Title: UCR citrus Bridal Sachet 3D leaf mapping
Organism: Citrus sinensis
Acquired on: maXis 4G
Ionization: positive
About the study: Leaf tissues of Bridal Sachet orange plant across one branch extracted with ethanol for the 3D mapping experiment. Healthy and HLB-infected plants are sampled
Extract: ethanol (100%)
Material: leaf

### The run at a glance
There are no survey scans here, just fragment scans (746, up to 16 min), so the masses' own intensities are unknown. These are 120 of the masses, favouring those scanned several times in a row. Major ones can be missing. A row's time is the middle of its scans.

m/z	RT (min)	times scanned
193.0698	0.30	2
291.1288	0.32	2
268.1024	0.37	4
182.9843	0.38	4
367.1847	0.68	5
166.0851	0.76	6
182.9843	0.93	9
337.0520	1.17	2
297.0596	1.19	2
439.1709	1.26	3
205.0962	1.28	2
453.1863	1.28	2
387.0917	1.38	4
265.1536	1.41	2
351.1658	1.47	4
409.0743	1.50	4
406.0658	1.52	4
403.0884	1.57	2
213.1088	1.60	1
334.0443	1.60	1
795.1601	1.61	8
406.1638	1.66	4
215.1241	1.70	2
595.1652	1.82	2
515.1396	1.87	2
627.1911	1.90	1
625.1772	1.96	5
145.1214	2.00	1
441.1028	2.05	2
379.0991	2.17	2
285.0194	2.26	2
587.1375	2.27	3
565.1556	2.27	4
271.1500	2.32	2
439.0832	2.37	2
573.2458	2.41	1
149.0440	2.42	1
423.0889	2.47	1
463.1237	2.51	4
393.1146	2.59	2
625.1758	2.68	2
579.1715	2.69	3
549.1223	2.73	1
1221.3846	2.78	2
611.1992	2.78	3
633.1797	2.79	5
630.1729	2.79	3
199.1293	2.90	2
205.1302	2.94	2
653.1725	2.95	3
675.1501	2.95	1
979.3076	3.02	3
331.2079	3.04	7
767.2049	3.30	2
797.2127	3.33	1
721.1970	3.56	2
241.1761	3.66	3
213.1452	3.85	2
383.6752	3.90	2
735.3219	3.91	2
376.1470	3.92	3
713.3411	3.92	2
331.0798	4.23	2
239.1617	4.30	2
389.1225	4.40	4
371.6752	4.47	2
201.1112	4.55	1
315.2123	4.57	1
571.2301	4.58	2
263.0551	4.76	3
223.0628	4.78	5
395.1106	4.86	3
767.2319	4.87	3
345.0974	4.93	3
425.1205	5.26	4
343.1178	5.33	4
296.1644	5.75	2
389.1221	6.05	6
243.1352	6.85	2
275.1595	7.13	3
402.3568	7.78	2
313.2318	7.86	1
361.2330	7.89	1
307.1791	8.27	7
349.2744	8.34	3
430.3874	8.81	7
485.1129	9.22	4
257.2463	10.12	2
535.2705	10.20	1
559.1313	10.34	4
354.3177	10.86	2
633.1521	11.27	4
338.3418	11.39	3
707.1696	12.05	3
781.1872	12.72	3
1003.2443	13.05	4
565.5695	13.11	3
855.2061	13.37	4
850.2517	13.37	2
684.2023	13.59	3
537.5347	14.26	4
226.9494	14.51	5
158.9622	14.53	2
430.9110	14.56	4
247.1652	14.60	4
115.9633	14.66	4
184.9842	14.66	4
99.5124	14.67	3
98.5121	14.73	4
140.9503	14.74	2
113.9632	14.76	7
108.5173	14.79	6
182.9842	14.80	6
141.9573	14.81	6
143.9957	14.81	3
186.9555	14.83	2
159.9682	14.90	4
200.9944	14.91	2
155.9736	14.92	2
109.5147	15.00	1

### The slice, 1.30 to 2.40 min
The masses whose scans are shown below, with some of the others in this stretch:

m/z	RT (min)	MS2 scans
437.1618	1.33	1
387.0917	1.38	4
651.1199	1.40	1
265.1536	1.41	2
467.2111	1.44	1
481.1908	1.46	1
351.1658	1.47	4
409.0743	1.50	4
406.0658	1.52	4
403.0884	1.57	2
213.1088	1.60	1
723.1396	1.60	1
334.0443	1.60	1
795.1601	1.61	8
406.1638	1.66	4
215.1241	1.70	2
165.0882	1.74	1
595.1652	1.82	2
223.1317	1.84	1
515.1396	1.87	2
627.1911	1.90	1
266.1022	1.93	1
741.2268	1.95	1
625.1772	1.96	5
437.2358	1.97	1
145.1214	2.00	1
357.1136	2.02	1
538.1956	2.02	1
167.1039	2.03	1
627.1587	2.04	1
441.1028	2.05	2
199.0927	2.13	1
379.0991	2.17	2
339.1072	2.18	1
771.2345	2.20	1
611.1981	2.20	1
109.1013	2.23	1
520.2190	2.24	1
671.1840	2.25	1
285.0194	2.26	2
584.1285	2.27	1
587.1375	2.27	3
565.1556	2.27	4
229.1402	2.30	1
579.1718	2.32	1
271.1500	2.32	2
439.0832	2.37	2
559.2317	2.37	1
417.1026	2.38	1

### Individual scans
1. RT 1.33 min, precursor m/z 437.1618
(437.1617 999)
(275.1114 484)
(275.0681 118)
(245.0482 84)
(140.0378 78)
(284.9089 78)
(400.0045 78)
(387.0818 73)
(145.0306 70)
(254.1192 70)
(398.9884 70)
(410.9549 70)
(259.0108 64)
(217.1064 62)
Losses from the precursor: C6H10O5 to 275.1114. The ion is C16H30NaO12+. Another ion of the same compound would help confirm this.

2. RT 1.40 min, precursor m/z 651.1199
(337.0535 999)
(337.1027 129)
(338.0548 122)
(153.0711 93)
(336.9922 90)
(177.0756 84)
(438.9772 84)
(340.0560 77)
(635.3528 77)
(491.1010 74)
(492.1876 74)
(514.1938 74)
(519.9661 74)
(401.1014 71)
Tentative composition C26H28NaO18+. A better scan would help confirm this. Estimated probability 0.76.

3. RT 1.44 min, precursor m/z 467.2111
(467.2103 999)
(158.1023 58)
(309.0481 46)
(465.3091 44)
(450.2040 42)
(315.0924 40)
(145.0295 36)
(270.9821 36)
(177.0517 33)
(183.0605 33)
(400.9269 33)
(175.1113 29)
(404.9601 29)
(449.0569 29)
The ion is C18H36NaO12+. Another ion of the same compound would help confirm this.

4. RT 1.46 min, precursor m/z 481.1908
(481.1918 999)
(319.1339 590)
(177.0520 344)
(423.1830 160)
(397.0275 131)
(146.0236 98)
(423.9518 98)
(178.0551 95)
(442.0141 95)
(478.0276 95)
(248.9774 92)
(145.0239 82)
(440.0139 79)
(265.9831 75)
Losses from the precursor: C6H10O5 to 319.1339. Tentative composition C18H34NaO13+. Another ion of the same compound would help confirm this. Estimated probability 0.69.

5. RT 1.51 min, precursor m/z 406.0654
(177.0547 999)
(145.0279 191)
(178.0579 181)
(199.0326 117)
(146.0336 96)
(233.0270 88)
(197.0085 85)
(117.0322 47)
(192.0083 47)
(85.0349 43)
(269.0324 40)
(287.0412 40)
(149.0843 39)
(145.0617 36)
Not annotated.

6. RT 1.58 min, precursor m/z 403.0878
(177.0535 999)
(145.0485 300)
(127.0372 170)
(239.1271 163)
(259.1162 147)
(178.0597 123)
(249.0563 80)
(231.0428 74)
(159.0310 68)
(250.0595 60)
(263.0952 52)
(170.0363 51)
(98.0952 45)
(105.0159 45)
C16H19O12+; most likely C16H18O12 as [M+H]+. No structure assigned. A better scan would help confirm this. Estimated probability 0.88.

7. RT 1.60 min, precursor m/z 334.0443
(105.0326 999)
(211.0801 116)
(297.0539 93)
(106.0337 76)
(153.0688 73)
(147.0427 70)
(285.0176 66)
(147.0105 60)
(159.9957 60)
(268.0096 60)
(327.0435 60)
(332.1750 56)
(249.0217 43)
Ranked ion formulas (unconfirmed): C15H10F2N3O2S+, score 0.86; C8H18NO9P2+, score 0.14. If right, neutral C15H9F2N3O2S, [M+H]+.

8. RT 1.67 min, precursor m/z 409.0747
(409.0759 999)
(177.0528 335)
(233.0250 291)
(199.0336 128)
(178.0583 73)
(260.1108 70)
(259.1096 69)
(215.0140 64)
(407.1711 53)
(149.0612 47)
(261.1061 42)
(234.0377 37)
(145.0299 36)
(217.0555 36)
Assigned product ions: 233.0250 C6H10NaO8+, 217.0555 C5H13O9+. Tentative composition C16H18NaO11+. Estimated probability 0.63.
Structure candidates for C16H18O11 [M+Na]+, most likely first:
  O-Feruloylgalactaric acid, COc1cc(C=CC(=O)OC(C(=O)O)C(O)C(O)C(O)C(=O)O)ccc1O: 0.14
  other: 0.86

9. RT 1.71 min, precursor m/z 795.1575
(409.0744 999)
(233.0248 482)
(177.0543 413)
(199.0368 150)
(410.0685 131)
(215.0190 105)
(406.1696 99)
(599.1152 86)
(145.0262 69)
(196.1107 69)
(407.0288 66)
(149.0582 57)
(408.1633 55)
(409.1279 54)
[2M+Na]+ of C16H18O11, probably O-Feruloylgalactaric acid, COc1cc(C=CC(=O)OC(C(=O)O)C(O)C(O)C(O)C(=O)O)ccc1O. Estimated probability 0.77. Class: Organooxygen compounds. Another ion of the same compound would help confirm this.

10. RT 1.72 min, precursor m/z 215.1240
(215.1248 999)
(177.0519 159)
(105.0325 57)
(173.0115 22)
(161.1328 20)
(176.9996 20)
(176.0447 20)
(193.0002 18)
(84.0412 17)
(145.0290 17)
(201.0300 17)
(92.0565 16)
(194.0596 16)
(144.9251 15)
Tentative composition C9H20NaO4+. Another ion of the same compound would help confirm this.

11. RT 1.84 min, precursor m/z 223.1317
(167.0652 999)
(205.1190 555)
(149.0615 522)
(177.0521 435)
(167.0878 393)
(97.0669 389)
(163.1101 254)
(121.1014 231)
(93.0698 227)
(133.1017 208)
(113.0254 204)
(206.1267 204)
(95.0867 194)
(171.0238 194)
Losses from the precursor: H2O to 205.1190, C2H4O2 to 163.1101. The ion is C13H19O3+. A better scan would help confirm this. Some main peaks are unassigned, so the spectrum may be mixed.

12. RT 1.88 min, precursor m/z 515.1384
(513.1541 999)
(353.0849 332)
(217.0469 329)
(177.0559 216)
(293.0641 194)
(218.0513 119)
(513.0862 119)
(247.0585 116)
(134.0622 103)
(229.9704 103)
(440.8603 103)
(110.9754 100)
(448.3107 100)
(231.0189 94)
Losses from the precursor: C6H10O5 to 353.0849. The ion is C22H27O14+. A better scan would help confirm this. Some main peaks are unassigned, so the spectrum may be mixed.

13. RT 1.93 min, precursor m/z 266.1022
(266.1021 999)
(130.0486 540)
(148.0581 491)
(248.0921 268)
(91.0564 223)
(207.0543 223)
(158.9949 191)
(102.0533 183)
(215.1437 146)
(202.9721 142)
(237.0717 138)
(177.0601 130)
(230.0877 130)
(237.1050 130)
Losses from the precursor: H2O to 248.0921. Assigned ions: 248.0921 C13H14NO4+, 130.0486 C5H8NO3+, 102.0533 C4H8NO2+. C13H16NO5+; most likely C13H15NO5 as [M+H]+. No structure assigned.

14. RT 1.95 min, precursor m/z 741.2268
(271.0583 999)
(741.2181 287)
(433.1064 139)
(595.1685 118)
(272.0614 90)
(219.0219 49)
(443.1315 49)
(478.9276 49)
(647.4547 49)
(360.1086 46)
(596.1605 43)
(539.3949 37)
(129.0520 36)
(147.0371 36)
Losses from the precursor: C6H10O4 to 595.1685. Tentatively Apigenin 7-O-(2G-rhamnosyl)gentiobioside, CC1OC(OC2C(Oc3cc(O)c4c(=O)cc(-c5ccc(O)cc5)oc4c3)OC(COC3OC(CO)C(O)C(O)C3O)C(O)C2O)C(O)C(O)C1O or a related isomer (C33H40O19, [M+H]+). A better scan would help confirm this. Estimated probability 0.51.

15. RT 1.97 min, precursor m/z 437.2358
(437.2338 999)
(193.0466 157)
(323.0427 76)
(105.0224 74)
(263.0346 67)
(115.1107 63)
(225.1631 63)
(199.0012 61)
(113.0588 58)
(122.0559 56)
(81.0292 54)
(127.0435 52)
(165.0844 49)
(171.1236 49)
Tentative composition C18H38NaO10+. Another ion of the same compound would help confirm this.

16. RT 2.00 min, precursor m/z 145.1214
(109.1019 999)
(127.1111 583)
Losses from the precursor: H2O to 127.1111. C8H17O2+; most likely C8H16O2 as [M+H]+. No structure assigned. A better scan would help confirm this. Estimated probability 0.91.

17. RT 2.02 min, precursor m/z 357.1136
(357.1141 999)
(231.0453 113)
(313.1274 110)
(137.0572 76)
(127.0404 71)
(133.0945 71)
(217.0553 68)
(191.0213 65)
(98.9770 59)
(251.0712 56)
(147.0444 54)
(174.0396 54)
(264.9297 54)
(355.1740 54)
The ion is C14H22NaO9+. Another ion of the same compound would help confirm this.

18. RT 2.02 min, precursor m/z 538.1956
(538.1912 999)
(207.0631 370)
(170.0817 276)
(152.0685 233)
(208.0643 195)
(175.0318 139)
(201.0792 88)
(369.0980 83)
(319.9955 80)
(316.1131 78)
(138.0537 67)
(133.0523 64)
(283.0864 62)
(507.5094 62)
Tentative composition C25H32NO12+. A better scan would help confirm this. Estimated probability 0.82.

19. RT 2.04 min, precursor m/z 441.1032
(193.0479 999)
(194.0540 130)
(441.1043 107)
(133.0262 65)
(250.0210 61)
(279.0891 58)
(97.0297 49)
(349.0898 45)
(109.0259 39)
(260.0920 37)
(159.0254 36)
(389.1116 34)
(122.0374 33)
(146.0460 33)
Tentative composition C19H21O12+. A better scan would help confirm this. Estimated probability 0.82.

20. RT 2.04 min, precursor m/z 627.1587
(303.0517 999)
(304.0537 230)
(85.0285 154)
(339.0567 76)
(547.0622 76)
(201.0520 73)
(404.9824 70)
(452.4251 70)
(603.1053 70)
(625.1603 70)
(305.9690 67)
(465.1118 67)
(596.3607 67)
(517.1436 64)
Losses from the precursor: C12H20O10 to 303.0517. Assigned ions: 465.1118 C25H21O9+, 339.0567 C11H15O12+, 201.0520 C12H9O3+, 85.0285 C4H5O2+. Tentative composition C27H31O17+. Estimated probability 0.90. Class: Flavonoids.

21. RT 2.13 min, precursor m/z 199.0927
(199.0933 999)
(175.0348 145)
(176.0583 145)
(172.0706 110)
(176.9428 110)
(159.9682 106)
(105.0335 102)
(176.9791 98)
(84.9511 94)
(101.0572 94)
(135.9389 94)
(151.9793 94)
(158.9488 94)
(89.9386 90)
Tentative composition C8H16NaO4+. Another ion of the same compound would help confirm this.

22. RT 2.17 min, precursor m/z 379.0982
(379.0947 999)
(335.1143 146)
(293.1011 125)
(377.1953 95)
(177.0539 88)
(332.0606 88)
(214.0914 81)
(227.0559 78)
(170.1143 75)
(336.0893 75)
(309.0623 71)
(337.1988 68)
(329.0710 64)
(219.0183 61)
The ion is C16H20NaO9+. Another ion of the same compound would help confirm this.

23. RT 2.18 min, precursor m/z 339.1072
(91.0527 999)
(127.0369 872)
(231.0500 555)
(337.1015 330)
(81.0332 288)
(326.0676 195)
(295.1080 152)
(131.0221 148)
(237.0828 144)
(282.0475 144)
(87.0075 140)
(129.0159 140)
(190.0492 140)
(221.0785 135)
Assigned product ions: 231.0500 C9H11O7+, 221.0785 C12H13O4+, 91.0527 C7H7+, 87.0075 C3H3O3+, 81.0332 C5H5O+. Tentative composition C16H19O8+.

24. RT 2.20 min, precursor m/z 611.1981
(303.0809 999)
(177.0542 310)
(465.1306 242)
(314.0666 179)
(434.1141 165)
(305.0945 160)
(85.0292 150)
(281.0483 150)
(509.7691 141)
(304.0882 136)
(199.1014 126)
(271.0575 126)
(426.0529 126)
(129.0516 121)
Peaks explained: 305.0945 C23H13O+, 177.0542 C10H9O3+, 85.0292 C4H5O2+. Tentatively Hesperidin, COc1ccc(C2CC(=O)c3c(O)cc(OC4OC(COC5OC(C)C(O)C(O)C5O)C(O)C(O)C4O)cc3O2)cc1O or a related isomer (C28H34O15, [M+H]+). Estimated probability 0.56. Class: Flavonoids.
Structure candidates for C28H34O15 [M+H]+, most likely first:
  Hesperidin, COc1ccc(C2CC(=O)c3c(O)cc(OC4OC(COC5OC(C)C(O)C(O)C5O)C(O)C(O)C4O)cc3O2)cc1O: 0.26
  COc1cc(O)cc(C2CC(=O)c3c(O)cc(OC4OC(CO)C(O)C(O)C4OC4OC(C)C(O)C(O)C4O)cc3O2)c1: 0.10
  Neohesperidin, COc1ccc(C2CC(=O)c3c(O)cc(OC4OC(CO)C(O)C(O)C4OC4OC(C)C(O)C(O)C4O)cc3O2)cc1O: 0.04
  other: 0.60

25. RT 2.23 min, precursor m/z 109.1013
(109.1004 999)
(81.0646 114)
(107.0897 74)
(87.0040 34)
The ion is C8H13+. A better scan would help confirm this.

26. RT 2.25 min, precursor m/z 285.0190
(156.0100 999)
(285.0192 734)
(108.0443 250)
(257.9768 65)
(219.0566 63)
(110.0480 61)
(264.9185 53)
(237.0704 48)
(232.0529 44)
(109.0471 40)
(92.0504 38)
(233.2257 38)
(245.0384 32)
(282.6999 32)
Fragment formulas: 156.0100 C6H6NO2S+, 108.0443 C6H6NO+. [M+H]+ of C10H9ClN4O2S, probably Sulfachloropyridazine, Nc1ccc(S(=O)(=O)Nc2ccc(Cl)nn2)cc1. Estimated probability 0.80. Class: Benzene and substituted derivatives.
Structure candidates for C10H9ClN4O2S [M+H]+, most likely first:
  Sulfachloropyridazine, Nc1ccc(S(=O)(=O)Nc2ccc(Cl)nn2)cc1: 0.80
  Sulfaclozine, Nc1ccc(S(=O)(=O)Nc2cncc(Cl)n2)cc1: 0.11
  other: 0.09

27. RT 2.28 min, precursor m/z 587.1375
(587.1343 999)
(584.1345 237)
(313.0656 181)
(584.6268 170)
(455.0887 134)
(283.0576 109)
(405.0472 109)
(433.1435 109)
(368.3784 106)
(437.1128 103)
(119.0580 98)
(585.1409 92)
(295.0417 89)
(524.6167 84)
Fragment formulas: 455.0887 C21H20NaO10+, 405.0472 C18H13O11+. Tentative composition C26H28NaO14+. Estimated probability 0.57.
Structure candidates for C26H28O14 [M+Na]+, most likely first:
  O=c1cc(-c2ccc(O)cc2)oc2c(C3OC(CO)C(O)C(O)C3OC3OC(CO)C(O)C3O)c(O)cc(O)c12: 0.14
  O=c1cc(-c2ccc(O)cc2)oc2c(C3OC(CO)C(OC4OCC(O)C(O)C4O)C(O)C3O)c(O)cc(O)c12: 0.04
  other: 0.82

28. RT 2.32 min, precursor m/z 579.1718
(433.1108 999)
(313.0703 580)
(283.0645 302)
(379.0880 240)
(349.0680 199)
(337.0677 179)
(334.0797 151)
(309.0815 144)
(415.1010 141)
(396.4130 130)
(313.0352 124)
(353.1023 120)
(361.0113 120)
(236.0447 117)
Losses from the precursor: C6H10O4 to 433.1108. Assigned ions: 433.1108 C21H21O10+, 379.0880 C14H19O12+, 313.0703 C17H13O6+, 283.0645 C9H15O10+. C27H31O14+; most likely C27H30O14 as [M+H]+. No structure assigned. Estimated probability 0.99.
Structure candidates for C27H30O14 [M+H]+, most likely first:
  isovitexin 2''-O-rhamnoside, CC1OC(OC2C(c3c(O)cc4oc(-c5ccc(O)cc5)cc(=O)c4c3O)OC(CO)C(O)C2O)C(O)C(O)C1O: 0.08
  Vitexin-2''-O-rhamnoside, CC1OC(OC2C(c3c(O)cc(O)c4c(=O)cc(-c5ccc(O)cc5)oc34)OC(CO)C(O)C2O)C(O)C(O)C1O: 0.06
  other: 0.86

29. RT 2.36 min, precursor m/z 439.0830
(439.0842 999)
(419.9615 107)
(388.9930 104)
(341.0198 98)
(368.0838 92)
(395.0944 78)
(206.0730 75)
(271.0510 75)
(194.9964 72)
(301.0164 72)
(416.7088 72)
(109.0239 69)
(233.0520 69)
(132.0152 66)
Losses from the precursor: CO2 to 395.0944. The ion is C17H20NaO12+. Another ion of the same compound would help confirm this.

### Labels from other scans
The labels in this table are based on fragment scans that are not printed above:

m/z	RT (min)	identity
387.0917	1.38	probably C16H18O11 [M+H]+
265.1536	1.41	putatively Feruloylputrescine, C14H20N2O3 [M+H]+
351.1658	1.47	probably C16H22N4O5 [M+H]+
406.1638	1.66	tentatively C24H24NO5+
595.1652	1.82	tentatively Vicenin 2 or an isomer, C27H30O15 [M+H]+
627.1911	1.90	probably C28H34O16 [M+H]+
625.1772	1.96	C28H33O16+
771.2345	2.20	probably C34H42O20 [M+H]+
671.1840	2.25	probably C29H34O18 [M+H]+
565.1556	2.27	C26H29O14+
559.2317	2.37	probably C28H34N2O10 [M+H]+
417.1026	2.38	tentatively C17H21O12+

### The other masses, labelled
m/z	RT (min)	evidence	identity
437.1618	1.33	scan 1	probably C16H30NaO12+
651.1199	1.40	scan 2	tentatively C26H28NaO18+
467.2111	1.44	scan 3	probably C18H36NaO12+
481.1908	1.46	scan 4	tentatively C18H34NaO13+
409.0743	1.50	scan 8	tentatively C16H18NaO11+
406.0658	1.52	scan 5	unknown
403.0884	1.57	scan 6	probably C16H18O12 [M+H]+
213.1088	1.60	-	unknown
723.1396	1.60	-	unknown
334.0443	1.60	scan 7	unknown
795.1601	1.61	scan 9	likely O-Feruloylgalactaric acid, C16H18O11 [2M+Na]+
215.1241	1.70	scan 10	tentatively C9H20NaO4+
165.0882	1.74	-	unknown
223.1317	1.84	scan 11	probably C13H19O3+ (the spectrum may be mixed)
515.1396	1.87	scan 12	probably C22H27O14+ (the spectrum may be mixed)
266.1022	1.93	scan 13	probably C13H15NO5 [M+H]+
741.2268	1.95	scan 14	tentatively Apigenin 7-O-(2G-rhamnosyl)gentiobioside or an isomer, C33H40O19 [M+H]+
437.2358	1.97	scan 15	tentatively C18H38NaO10+
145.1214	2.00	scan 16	probably C8H16O2 [M+H]+
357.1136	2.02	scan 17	probably C14H22NaO9+
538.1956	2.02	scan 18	tentatively C25H32NO12+
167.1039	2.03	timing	probably [M+Na]+ of the molecule that gives 145.1214 (C8H16O2)
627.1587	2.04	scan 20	tentatively C27H31O17+
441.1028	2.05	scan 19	tentatively C19H21O12+
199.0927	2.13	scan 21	tentatively C8H16NaO4+
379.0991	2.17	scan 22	probably C16H20NaO9+
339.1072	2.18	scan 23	tentatively C16H19O8+
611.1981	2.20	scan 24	tentatively Hesperidin or an isomer, C28H34O15 [M+H]+
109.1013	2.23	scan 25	probably C8H13+
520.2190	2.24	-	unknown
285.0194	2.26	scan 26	likely Sulfachloropyridazine, C10H9ClN4O2S [M+H]+, often an added standard
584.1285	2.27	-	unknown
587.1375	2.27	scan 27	tentatively C26H28NaO14+
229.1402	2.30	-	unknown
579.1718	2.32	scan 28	probably C27H30O14 [M+H]+
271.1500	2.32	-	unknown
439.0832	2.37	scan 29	probably C17H20NaO12+

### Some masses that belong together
- At 2.00 min, 2 masses probably come from one molecule, C8H16O2: 145.1214 [M+H]+ and 167.1039 [M+Na]+.